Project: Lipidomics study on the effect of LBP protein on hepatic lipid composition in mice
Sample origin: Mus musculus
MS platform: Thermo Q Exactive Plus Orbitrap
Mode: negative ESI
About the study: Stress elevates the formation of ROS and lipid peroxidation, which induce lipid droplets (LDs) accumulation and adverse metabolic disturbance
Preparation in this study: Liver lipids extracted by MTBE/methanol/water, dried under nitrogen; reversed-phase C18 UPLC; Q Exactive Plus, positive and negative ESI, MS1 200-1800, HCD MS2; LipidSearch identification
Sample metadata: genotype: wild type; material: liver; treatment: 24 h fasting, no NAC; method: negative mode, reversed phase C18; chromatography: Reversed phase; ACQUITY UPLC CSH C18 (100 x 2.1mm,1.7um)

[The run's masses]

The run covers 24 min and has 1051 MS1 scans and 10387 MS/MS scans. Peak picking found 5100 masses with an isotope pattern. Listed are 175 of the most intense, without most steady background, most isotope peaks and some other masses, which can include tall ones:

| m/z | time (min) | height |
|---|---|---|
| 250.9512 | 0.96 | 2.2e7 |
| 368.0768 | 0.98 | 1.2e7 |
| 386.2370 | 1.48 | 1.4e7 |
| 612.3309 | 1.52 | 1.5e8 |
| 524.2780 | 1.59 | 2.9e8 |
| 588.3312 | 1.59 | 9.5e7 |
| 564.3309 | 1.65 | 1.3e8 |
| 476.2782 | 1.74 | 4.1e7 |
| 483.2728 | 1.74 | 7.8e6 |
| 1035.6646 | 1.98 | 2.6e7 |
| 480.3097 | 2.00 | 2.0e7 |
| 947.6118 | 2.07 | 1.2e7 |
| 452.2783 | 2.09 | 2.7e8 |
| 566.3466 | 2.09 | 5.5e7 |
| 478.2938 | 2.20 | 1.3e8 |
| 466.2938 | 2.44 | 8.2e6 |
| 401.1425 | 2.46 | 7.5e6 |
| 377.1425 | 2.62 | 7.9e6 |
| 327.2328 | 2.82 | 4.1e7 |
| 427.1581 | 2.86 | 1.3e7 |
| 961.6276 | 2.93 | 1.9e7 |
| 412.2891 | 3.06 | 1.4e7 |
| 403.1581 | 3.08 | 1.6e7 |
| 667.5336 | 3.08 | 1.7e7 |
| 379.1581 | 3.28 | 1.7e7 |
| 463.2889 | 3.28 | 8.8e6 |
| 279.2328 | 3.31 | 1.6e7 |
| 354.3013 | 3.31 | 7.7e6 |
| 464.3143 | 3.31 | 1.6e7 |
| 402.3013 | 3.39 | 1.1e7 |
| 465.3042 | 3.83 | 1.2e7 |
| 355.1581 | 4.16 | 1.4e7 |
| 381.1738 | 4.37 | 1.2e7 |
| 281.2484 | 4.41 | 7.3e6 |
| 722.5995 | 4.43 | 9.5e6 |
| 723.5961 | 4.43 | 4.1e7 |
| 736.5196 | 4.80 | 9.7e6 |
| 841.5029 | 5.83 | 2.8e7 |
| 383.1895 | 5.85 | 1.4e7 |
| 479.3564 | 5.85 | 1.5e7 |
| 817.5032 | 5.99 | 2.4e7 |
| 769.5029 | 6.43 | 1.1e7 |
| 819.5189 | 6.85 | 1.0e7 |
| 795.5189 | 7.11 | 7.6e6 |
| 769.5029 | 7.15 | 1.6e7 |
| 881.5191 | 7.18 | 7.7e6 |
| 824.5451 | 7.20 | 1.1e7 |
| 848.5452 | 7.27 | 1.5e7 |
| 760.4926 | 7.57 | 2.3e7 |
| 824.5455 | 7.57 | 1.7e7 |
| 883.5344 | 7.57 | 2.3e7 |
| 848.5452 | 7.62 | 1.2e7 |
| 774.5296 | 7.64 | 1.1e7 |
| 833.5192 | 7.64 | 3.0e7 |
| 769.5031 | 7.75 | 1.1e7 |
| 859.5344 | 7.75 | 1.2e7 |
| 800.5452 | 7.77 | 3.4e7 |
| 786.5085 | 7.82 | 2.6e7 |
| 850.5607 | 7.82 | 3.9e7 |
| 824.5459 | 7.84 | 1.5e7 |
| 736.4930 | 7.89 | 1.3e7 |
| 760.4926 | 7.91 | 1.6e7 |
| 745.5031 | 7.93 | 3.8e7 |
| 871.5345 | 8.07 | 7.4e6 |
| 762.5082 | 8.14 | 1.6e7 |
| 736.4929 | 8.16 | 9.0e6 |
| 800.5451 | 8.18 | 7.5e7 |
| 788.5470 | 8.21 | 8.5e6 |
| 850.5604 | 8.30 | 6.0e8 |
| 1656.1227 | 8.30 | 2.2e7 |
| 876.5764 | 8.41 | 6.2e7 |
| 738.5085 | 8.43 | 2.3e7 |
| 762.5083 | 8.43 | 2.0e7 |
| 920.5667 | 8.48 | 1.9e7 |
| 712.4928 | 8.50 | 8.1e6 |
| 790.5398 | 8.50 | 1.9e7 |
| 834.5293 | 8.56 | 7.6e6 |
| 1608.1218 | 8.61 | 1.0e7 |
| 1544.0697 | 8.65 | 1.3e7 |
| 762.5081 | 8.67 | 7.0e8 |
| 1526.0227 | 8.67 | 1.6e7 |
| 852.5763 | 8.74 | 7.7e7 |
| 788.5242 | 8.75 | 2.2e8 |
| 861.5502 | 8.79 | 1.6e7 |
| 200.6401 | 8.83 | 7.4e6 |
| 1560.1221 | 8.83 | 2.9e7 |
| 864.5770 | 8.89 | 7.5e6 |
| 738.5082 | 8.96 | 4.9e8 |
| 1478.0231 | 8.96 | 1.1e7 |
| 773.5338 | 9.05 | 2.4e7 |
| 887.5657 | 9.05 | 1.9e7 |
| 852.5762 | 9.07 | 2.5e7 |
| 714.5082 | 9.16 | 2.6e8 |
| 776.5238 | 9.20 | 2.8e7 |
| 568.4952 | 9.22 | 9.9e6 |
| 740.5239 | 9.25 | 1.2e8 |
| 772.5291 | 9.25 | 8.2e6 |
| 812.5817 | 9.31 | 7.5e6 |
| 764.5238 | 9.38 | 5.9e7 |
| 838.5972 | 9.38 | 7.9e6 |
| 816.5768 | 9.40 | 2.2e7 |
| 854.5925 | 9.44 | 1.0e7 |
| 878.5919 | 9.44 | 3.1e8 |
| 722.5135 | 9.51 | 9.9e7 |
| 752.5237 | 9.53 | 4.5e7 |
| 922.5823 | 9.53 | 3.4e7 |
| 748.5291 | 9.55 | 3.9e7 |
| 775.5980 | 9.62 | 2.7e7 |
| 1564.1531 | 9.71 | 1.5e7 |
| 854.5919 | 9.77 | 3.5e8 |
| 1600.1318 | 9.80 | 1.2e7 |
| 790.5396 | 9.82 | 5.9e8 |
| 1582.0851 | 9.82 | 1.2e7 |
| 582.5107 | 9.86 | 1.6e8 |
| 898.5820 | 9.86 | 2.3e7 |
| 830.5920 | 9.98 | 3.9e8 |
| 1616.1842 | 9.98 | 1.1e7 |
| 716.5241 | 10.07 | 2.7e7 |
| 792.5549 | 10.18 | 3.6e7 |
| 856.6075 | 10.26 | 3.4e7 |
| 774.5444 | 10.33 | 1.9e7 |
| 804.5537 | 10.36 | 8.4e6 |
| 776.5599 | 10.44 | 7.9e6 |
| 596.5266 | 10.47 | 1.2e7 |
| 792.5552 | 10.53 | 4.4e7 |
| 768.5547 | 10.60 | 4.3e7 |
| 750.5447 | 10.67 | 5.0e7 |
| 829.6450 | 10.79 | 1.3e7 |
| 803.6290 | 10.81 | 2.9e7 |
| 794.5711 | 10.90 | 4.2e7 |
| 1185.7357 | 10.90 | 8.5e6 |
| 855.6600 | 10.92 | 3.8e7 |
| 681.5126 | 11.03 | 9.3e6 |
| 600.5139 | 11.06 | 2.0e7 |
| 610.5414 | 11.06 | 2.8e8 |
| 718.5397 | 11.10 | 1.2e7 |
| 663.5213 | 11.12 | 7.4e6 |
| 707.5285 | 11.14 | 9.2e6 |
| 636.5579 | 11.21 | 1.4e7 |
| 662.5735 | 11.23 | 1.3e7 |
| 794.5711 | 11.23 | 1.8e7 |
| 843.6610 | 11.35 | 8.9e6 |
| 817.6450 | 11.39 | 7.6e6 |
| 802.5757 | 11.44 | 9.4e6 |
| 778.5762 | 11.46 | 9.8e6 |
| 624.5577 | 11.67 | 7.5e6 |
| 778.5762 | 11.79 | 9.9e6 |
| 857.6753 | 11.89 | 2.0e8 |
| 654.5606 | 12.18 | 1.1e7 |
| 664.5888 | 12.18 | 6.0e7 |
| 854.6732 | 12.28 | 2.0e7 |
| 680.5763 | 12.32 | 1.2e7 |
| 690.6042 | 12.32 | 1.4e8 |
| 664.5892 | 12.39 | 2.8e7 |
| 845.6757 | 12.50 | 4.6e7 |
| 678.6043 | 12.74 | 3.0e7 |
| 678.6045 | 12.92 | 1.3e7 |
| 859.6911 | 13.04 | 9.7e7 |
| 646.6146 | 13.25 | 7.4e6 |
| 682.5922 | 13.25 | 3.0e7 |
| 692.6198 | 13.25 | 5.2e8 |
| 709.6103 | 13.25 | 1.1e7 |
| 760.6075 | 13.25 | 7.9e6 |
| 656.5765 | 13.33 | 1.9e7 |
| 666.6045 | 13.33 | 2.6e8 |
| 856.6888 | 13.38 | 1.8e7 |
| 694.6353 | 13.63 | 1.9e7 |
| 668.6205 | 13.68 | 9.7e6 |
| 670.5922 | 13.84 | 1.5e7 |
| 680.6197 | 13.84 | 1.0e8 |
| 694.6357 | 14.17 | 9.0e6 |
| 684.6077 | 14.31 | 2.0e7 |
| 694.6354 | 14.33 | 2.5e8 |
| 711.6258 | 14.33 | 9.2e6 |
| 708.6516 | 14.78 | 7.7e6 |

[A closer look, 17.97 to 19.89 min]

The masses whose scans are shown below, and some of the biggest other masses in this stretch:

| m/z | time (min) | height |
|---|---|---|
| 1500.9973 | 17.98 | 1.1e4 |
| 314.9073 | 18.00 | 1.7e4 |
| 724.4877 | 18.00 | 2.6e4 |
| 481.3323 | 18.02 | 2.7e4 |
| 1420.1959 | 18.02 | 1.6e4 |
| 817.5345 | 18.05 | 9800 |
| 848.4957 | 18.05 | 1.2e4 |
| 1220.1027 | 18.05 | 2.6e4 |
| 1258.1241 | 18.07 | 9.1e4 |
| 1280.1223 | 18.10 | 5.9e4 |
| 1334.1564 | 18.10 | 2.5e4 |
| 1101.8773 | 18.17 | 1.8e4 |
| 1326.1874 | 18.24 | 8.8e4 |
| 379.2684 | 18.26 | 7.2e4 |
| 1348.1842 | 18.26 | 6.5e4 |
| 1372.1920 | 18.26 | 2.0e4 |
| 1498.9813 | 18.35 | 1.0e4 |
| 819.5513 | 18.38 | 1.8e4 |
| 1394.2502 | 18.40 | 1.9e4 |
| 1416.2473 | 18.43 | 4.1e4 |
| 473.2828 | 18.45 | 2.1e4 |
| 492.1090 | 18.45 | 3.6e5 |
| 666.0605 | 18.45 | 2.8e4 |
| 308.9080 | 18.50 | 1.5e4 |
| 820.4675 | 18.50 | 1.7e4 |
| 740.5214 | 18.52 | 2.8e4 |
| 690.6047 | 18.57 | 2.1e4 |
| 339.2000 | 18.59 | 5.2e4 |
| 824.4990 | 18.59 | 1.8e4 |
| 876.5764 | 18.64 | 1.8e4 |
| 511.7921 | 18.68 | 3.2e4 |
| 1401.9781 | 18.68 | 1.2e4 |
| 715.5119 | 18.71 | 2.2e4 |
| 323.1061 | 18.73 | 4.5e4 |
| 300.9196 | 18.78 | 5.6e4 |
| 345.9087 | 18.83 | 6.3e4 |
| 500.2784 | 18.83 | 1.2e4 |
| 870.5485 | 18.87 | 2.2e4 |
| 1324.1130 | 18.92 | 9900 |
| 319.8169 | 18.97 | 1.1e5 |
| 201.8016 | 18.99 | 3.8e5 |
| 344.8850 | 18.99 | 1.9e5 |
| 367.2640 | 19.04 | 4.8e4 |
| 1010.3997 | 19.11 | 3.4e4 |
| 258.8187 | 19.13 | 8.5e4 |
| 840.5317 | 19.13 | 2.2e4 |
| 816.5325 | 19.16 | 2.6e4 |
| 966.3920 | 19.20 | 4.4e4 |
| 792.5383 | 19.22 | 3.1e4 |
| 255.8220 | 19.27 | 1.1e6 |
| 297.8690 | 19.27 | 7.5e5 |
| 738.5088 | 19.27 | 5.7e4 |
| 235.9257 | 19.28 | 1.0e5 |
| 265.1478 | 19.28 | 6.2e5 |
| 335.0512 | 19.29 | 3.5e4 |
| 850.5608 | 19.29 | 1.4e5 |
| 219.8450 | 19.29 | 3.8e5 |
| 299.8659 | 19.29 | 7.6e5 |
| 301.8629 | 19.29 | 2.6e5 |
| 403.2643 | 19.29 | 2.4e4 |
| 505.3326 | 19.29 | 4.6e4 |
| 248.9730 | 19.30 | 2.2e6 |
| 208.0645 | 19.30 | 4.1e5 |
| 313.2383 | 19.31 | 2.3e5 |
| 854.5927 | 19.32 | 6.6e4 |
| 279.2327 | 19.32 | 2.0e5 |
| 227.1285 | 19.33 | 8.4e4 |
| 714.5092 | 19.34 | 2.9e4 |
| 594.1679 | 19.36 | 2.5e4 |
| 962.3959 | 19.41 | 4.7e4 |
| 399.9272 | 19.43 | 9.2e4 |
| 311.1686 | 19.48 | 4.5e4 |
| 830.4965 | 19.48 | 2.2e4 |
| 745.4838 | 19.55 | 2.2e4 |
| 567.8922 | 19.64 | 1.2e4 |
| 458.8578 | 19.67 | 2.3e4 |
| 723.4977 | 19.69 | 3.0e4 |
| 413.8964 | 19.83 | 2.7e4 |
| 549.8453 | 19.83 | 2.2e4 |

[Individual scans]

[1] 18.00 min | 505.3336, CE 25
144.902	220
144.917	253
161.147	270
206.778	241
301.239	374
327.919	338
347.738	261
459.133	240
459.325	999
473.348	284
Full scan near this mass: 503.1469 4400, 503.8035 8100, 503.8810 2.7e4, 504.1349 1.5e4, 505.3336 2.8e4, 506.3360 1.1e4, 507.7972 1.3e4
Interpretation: Ion formula probably C33H45O4-. This scan alone may not settle the call. Some main peaks are unassigned, so the spectrum may be mixed.

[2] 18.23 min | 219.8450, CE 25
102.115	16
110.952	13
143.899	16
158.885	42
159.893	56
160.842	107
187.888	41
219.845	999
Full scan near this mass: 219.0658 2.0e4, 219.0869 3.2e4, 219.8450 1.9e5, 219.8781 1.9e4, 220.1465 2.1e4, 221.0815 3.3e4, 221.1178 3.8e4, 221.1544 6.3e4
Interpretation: Likely inorganic or metal-containing ion.

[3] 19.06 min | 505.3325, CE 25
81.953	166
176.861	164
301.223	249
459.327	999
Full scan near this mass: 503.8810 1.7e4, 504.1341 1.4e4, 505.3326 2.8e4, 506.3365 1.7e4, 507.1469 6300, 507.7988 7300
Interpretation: Ion formula probably C33H45O4-. Likely class: Prenol lipids.
Peak assignments: 459.327 C32H43O2- loss of CH2O2

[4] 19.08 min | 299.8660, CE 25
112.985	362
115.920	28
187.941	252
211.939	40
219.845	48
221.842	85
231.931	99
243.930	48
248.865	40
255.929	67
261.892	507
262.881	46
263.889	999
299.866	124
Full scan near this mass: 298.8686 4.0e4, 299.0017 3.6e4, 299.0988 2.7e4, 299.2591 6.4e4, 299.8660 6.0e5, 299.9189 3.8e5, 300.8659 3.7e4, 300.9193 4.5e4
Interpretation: Likely inorganic or metal-containing ion.

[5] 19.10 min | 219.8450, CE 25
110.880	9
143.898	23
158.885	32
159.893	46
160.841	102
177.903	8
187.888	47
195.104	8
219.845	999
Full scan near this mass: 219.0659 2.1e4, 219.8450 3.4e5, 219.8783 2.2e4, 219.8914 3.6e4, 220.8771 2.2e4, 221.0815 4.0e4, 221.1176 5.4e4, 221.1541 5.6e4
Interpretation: Likely inorganic or metal-containing ion.

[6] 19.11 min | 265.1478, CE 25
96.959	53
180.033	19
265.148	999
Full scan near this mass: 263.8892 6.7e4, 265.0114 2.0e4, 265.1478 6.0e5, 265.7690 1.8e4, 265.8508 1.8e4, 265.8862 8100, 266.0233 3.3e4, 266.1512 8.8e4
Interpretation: Ion formula probably C12H25O4S-. This scan alone may not settle the call.

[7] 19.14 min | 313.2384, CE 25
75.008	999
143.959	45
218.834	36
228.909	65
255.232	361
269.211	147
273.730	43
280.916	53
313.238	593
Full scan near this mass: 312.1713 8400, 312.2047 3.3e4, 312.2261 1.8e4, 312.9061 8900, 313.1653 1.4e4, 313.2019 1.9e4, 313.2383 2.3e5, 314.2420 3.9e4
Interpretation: C18H33O4-; most likely C18H34O4 as [M-H]-. No structure assigned.

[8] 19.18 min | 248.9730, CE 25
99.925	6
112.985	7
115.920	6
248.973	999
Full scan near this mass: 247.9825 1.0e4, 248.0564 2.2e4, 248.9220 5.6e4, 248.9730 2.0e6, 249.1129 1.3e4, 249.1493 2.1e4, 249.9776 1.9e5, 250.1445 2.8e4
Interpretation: Likely inorganic or metal-containing ion. This scan alone may not settle the call.

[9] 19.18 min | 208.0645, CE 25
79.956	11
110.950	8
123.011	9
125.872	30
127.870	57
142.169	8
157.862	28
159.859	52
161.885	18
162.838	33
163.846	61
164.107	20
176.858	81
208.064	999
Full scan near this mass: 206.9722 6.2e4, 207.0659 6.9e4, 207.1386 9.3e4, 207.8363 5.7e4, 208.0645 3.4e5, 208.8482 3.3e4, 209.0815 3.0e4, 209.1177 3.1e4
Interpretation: Likely inorganic or metal-containing ion.

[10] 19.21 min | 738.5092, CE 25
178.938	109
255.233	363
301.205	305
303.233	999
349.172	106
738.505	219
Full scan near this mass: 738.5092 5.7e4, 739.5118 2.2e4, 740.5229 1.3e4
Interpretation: C41H73NO8P-; most likely C41H74NO8P as [M-H]-. No structure assigned. Likely class: Glycerophospholipids.
Peak assignments: 178.938 C3O7P-; 255.233 C16H31O2-; 301.205 C19H27NO2-•; 303.233 C20H31O2-; 738.505 C41H73NO8P- precursor

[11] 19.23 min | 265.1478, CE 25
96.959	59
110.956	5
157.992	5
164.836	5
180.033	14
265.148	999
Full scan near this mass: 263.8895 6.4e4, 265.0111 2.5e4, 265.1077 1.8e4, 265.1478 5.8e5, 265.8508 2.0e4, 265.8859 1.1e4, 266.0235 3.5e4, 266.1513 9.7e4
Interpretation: Ion formula probably C12H25O4S-.

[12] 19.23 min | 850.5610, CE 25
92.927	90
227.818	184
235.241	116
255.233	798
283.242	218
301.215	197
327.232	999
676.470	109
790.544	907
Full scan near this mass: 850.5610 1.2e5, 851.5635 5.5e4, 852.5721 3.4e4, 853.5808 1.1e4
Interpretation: [M+HCOO]- of PC 38:6, C46H80NO8P.
Peak assignments: 255.233 C16H31O2-; 327.232 C22H31O2-; 676.470 C39H67NO6P- loss of C8H14O4

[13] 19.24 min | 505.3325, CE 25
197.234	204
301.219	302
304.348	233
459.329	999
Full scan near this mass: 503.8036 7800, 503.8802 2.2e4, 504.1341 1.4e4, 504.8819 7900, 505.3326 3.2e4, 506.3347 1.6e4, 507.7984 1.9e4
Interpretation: Ion formula probably C33H45O4-. This scan alone may not settle the call.

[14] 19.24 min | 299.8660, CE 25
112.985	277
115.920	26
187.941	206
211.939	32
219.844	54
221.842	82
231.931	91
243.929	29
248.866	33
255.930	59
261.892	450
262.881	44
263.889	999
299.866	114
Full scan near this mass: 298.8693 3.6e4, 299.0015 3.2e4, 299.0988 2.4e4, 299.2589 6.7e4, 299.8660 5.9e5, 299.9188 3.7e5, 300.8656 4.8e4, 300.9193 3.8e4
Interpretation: Likely inorganic or metal-containing ion.

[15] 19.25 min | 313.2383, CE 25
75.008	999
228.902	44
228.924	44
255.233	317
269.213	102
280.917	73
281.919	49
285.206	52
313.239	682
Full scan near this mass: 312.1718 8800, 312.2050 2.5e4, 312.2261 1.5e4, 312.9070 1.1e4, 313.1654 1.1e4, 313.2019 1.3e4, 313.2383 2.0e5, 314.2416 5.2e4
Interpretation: C18H33O4-; most likely C18H34O4 as [M-H]-. No structure assigned.

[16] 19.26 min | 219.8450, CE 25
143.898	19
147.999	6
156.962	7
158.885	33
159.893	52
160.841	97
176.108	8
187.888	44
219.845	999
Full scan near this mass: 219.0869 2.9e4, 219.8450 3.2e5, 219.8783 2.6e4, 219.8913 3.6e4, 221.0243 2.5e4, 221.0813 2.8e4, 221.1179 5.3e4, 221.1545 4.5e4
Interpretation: Likely inorganic or metal-containing ion.

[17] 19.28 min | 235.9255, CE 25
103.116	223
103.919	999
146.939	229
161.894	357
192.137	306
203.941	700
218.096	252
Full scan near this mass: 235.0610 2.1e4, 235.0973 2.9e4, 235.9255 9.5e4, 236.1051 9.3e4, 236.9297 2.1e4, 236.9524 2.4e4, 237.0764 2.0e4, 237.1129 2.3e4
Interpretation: Likely inorganic or metal-containing ion. The spectrum may be mixed.

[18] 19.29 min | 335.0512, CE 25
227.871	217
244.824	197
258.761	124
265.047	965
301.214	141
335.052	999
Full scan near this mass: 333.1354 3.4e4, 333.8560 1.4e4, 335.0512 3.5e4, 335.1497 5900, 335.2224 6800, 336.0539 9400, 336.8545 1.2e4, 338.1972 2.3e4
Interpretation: [M-H]- of C15H10F6O2, probably Bisphenol AF, Oc1ccc(C(c2ccc(O)cc2)(C(F)(F)F)C(F)(F)F)cc1. Likely class: Benzene and substituted derivatives.
Possible structures for C15H10F6O2 [M-H]- (probability): Bisphenol AF, Oc1ccc(C(c2ccc(O)cc2)(C(F)(F)F)C(F)(F)F)cc1: 0.71; Oc1ccccc1C(c1ccccc1O)(C(F)(F)F)C(F)(F)F: 0.05; not listed: 0.24
Peak assignments: 265.047 C14H8F3O2- loss of CHF3; 335.052 C15H9F6O2- precursor

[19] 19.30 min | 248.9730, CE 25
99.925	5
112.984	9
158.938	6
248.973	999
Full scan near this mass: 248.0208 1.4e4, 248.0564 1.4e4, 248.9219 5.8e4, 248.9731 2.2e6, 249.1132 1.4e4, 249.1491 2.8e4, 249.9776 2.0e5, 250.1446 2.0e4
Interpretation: Likely inorganic or metal-containing ion. This scan alone may not settle the call.

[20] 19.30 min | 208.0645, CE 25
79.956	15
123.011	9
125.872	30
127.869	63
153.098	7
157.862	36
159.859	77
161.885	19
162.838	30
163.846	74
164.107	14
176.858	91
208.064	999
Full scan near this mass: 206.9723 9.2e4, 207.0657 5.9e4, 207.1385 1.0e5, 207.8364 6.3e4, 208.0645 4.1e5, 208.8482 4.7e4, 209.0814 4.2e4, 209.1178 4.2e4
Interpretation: Likely inorganic or metal-containing ion.

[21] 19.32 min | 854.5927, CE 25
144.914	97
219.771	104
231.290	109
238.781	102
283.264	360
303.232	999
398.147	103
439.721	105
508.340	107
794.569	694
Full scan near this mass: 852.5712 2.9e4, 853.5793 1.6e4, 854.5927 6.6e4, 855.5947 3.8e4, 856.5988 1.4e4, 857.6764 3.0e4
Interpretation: phosphatidylcholine; PC 18:0_20:4; C46H84NO8P; [M+HCOO]-.
Peak assignments: 283.264 C18H35O2-; 303.232 C20H31O2-; 508.340 C25H51NO7P-; 794.569 C45H81NO8P- loss of C2H4O2

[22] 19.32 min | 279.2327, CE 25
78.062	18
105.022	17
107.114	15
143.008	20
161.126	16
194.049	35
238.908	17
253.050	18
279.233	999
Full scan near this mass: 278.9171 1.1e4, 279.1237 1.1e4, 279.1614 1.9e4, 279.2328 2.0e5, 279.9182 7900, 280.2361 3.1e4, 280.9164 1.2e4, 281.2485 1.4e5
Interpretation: Ion formula probably C18H31O2-. This scan alone may not settle the call.

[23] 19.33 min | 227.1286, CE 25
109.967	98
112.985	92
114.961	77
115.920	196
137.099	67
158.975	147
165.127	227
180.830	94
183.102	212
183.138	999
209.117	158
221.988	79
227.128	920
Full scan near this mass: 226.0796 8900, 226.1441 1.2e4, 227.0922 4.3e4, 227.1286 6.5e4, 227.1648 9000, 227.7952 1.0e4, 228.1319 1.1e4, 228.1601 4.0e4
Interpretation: Tentatively the lipid FA 12:2;O2 (C12H20O4, [M-H]-). The spectrum may be mixed.
Peak assignments: 183.102 C10H15O3- loss of C2H4O; 183.138 C11H19O2- loss of CO2; 227.128 C12H19O4- precursor

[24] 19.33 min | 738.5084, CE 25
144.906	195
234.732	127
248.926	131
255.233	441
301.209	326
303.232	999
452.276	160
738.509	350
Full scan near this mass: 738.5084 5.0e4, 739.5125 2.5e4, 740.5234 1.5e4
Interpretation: C41H73NO8P-; most likely C41H74NO8P as [M-H]-. No structure assigned. Likely class: Glycerophospholipids.
Peak assignments: 255.233 C16H31O2-; 303.232 C20H31O2-; 738.509 C41H73NO8P- precursor

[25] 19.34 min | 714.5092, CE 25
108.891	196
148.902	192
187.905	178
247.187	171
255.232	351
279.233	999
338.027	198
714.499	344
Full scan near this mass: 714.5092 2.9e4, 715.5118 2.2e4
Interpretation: C39H73NO8P-; most likely C39H74NO8P as [M-H]-. No structure assigned. Likely class: Glycerophospholipids.
Peak assignments: 255.232 C16H31O2-; 279.233 C18H31O2-; 714.499 C39H73NO8P- precursor

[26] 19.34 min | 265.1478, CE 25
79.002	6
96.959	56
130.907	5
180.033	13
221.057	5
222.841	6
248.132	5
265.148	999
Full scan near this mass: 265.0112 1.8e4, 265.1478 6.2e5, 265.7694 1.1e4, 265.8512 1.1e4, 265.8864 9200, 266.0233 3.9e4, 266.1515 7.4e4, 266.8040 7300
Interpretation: [M-H]- of C12H26O4S; probably Dodecyl sulfate, CCCCCCCCCCCCOS(=O)(=O)O or a near isomer. This scan alone may not settle the call.
Peak assignments: 96.959 HO4S- loss of C12H24; 265.148 C12H25O4S- precursor

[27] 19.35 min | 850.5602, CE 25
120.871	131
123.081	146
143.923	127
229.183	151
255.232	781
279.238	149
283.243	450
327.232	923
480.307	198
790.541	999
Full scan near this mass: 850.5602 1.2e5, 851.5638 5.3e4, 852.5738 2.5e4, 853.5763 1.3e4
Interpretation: The fragments point to phosphatidylcholine: PC 16:0_22:6, C46H80NO8P, [M+HCOO]-.
Peak assignments: 123.081 C8H11O-; 229.183 C16H23N-•; 255.232 C16H31O2-; 283.243 C21H31-; 327.232 C22H31O2-

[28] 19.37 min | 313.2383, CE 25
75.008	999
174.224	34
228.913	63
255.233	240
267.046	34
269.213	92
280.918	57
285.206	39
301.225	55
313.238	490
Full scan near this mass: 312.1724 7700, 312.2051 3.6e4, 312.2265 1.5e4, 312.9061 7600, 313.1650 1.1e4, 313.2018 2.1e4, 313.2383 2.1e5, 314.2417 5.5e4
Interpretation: C18H33O4-; most likely C18H34O4 as [M-H]-. No structure assigned.

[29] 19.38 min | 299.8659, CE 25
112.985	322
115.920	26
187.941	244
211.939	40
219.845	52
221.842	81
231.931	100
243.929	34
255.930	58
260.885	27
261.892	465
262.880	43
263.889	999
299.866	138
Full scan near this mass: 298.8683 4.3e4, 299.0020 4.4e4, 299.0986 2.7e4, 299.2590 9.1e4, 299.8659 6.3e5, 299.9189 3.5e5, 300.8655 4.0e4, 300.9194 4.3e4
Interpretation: Likely inorganic or metal-containing ion.

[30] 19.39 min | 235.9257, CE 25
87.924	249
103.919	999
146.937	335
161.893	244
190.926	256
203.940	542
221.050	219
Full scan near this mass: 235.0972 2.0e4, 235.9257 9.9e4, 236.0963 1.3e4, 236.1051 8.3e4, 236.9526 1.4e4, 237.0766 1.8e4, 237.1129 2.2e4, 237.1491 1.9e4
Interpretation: Likely inorganic or metal-containing ion. The spectrum may be mixed.

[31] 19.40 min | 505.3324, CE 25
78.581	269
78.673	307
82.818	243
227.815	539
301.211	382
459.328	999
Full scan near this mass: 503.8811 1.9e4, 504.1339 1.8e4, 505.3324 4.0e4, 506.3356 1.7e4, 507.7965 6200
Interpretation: Ion formula probably C33H45O4-. Some main peaks are unassigned, so the spectrum may be mixed.

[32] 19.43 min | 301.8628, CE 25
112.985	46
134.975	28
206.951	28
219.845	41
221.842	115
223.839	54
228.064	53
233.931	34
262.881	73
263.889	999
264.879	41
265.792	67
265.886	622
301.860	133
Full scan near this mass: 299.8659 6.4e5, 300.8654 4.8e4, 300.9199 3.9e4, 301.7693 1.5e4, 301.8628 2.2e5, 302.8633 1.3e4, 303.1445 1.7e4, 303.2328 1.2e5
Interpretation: Likely inorganic or metal-containing ion.

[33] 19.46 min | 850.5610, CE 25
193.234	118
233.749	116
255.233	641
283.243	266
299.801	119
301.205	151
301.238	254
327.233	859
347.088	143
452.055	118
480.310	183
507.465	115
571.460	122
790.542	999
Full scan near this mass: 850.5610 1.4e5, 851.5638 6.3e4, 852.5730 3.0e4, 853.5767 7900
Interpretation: Lipid: PC 16:0_22:6 (C46H80NO8P, [M+HCOO]-). Double-bond positions are not determined.
Peak assignments: 255.233 C16H31O2-; 283.243 C21H31-; 301.205 C19H27NO2-•; 301.238 C17H33O4-; 327.233 C22H31O2-; 571.460 C36H61NO4-•

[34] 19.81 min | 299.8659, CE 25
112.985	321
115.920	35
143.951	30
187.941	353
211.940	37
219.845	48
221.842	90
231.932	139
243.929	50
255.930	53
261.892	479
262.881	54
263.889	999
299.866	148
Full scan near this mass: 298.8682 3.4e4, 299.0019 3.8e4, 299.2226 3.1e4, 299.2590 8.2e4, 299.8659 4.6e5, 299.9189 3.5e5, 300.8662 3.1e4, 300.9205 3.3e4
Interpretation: Likely inorganic or metal-containing ion.

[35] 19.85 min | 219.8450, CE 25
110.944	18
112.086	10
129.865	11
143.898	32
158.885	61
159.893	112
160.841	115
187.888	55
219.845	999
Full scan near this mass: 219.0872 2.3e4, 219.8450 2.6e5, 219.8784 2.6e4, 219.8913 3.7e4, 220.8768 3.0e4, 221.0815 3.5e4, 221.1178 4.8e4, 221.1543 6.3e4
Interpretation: Likely inorganic or metal-containing ion.

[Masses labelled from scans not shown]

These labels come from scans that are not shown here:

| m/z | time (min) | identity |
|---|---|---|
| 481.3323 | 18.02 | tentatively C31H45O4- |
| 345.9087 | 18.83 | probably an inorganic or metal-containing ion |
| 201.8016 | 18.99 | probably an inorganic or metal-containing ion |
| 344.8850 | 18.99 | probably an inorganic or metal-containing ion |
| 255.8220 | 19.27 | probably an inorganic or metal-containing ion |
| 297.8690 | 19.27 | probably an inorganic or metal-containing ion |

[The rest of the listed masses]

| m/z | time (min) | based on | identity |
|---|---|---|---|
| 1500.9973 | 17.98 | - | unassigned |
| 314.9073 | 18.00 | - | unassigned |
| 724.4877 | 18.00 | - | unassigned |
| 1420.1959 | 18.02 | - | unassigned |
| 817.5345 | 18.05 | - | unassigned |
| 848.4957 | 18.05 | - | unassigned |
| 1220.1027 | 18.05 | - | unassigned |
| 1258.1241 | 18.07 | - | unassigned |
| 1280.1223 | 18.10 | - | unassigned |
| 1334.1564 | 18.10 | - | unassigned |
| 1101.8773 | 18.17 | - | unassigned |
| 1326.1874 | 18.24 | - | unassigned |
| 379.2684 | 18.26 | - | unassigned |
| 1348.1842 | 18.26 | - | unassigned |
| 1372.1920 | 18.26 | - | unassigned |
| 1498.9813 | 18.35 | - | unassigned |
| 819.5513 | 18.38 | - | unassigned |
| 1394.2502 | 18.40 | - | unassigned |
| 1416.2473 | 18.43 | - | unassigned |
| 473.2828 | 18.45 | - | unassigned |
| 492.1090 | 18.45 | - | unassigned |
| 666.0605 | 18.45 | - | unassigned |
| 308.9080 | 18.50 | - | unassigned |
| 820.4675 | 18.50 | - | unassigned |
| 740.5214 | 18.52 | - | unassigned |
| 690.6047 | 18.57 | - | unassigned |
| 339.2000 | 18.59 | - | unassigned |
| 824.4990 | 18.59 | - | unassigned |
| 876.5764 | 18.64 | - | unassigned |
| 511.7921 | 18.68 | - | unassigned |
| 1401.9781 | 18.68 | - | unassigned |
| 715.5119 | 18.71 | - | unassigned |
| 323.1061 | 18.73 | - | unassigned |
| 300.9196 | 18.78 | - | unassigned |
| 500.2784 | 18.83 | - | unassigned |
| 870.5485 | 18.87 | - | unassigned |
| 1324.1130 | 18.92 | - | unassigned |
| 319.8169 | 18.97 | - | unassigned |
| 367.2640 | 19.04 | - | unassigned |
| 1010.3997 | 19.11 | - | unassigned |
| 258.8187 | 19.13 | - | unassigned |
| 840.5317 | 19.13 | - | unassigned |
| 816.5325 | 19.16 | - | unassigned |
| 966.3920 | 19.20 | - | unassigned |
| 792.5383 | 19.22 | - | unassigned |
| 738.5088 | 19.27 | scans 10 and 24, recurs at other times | probably C41H74NO8P [M-H]- (perhaps background, or a peak's tail) |
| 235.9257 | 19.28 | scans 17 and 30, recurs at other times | probably an inorganic or metal-containing ion (perhaps background, or a peak's tail) |
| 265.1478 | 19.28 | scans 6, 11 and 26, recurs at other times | likely Dodecyl sulfate or an isomer, C12H26O4S [M-H]-, usually a lab contaminant (perhaps background, or a peak's tail) |
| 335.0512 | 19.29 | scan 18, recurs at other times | likely Bisphenol AF, C15H10F6O2 [M-H]-, usually a lab contaminant (perhaps background, or a peak's tail) |
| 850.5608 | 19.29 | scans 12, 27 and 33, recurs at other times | PC 38:6, C46H80NO8P [M+HCOO]- (perhaps background, or a peak's tail) |
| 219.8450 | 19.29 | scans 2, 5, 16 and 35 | probably an inorganic or metal-containing ion |
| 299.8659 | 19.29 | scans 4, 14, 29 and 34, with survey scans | probably an isotope peak of 297.8690 |
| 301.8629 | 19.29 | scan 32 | probably an inorganic or metal-containing ion |
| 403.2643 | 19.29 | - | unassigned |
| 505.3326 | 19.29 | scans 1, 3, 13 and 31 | tentatively C33H45O4- (the spectrum may be mixed) |
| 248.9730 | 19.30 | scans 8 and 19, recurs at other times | probably an inorganic or metal-containing ion (perhaps background, or a peak's tail) |
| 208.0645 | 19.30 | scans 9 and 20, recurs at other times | probably an inorganic or metal-containing ion (perhaps background, or a peak's tail) |
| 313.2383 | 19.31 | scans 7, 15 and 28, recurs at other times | probably C18H34O4 [M-H]- (perhaps background, or a peak's tail) |
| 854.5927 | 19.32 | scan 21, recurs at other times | PC 18:0_20:4, C46H84NO8P [M+HCOO]- (perhaps background, or a peak's tail) |
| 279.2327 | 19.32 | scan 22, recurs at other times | tentatively C18H31O2- (perhaps background, or a peak's tail) |
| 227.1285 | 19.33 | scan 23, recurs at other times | tentatively FA 12:2;O2, C12H20O4 [M-H]- (the spectrum may be mixed) (perhaps background, or a peak's tail) |
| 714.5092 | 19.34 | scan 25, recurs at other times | probably C39H74NO8P [M-H]- (perhaps background, or a peak's tail) |
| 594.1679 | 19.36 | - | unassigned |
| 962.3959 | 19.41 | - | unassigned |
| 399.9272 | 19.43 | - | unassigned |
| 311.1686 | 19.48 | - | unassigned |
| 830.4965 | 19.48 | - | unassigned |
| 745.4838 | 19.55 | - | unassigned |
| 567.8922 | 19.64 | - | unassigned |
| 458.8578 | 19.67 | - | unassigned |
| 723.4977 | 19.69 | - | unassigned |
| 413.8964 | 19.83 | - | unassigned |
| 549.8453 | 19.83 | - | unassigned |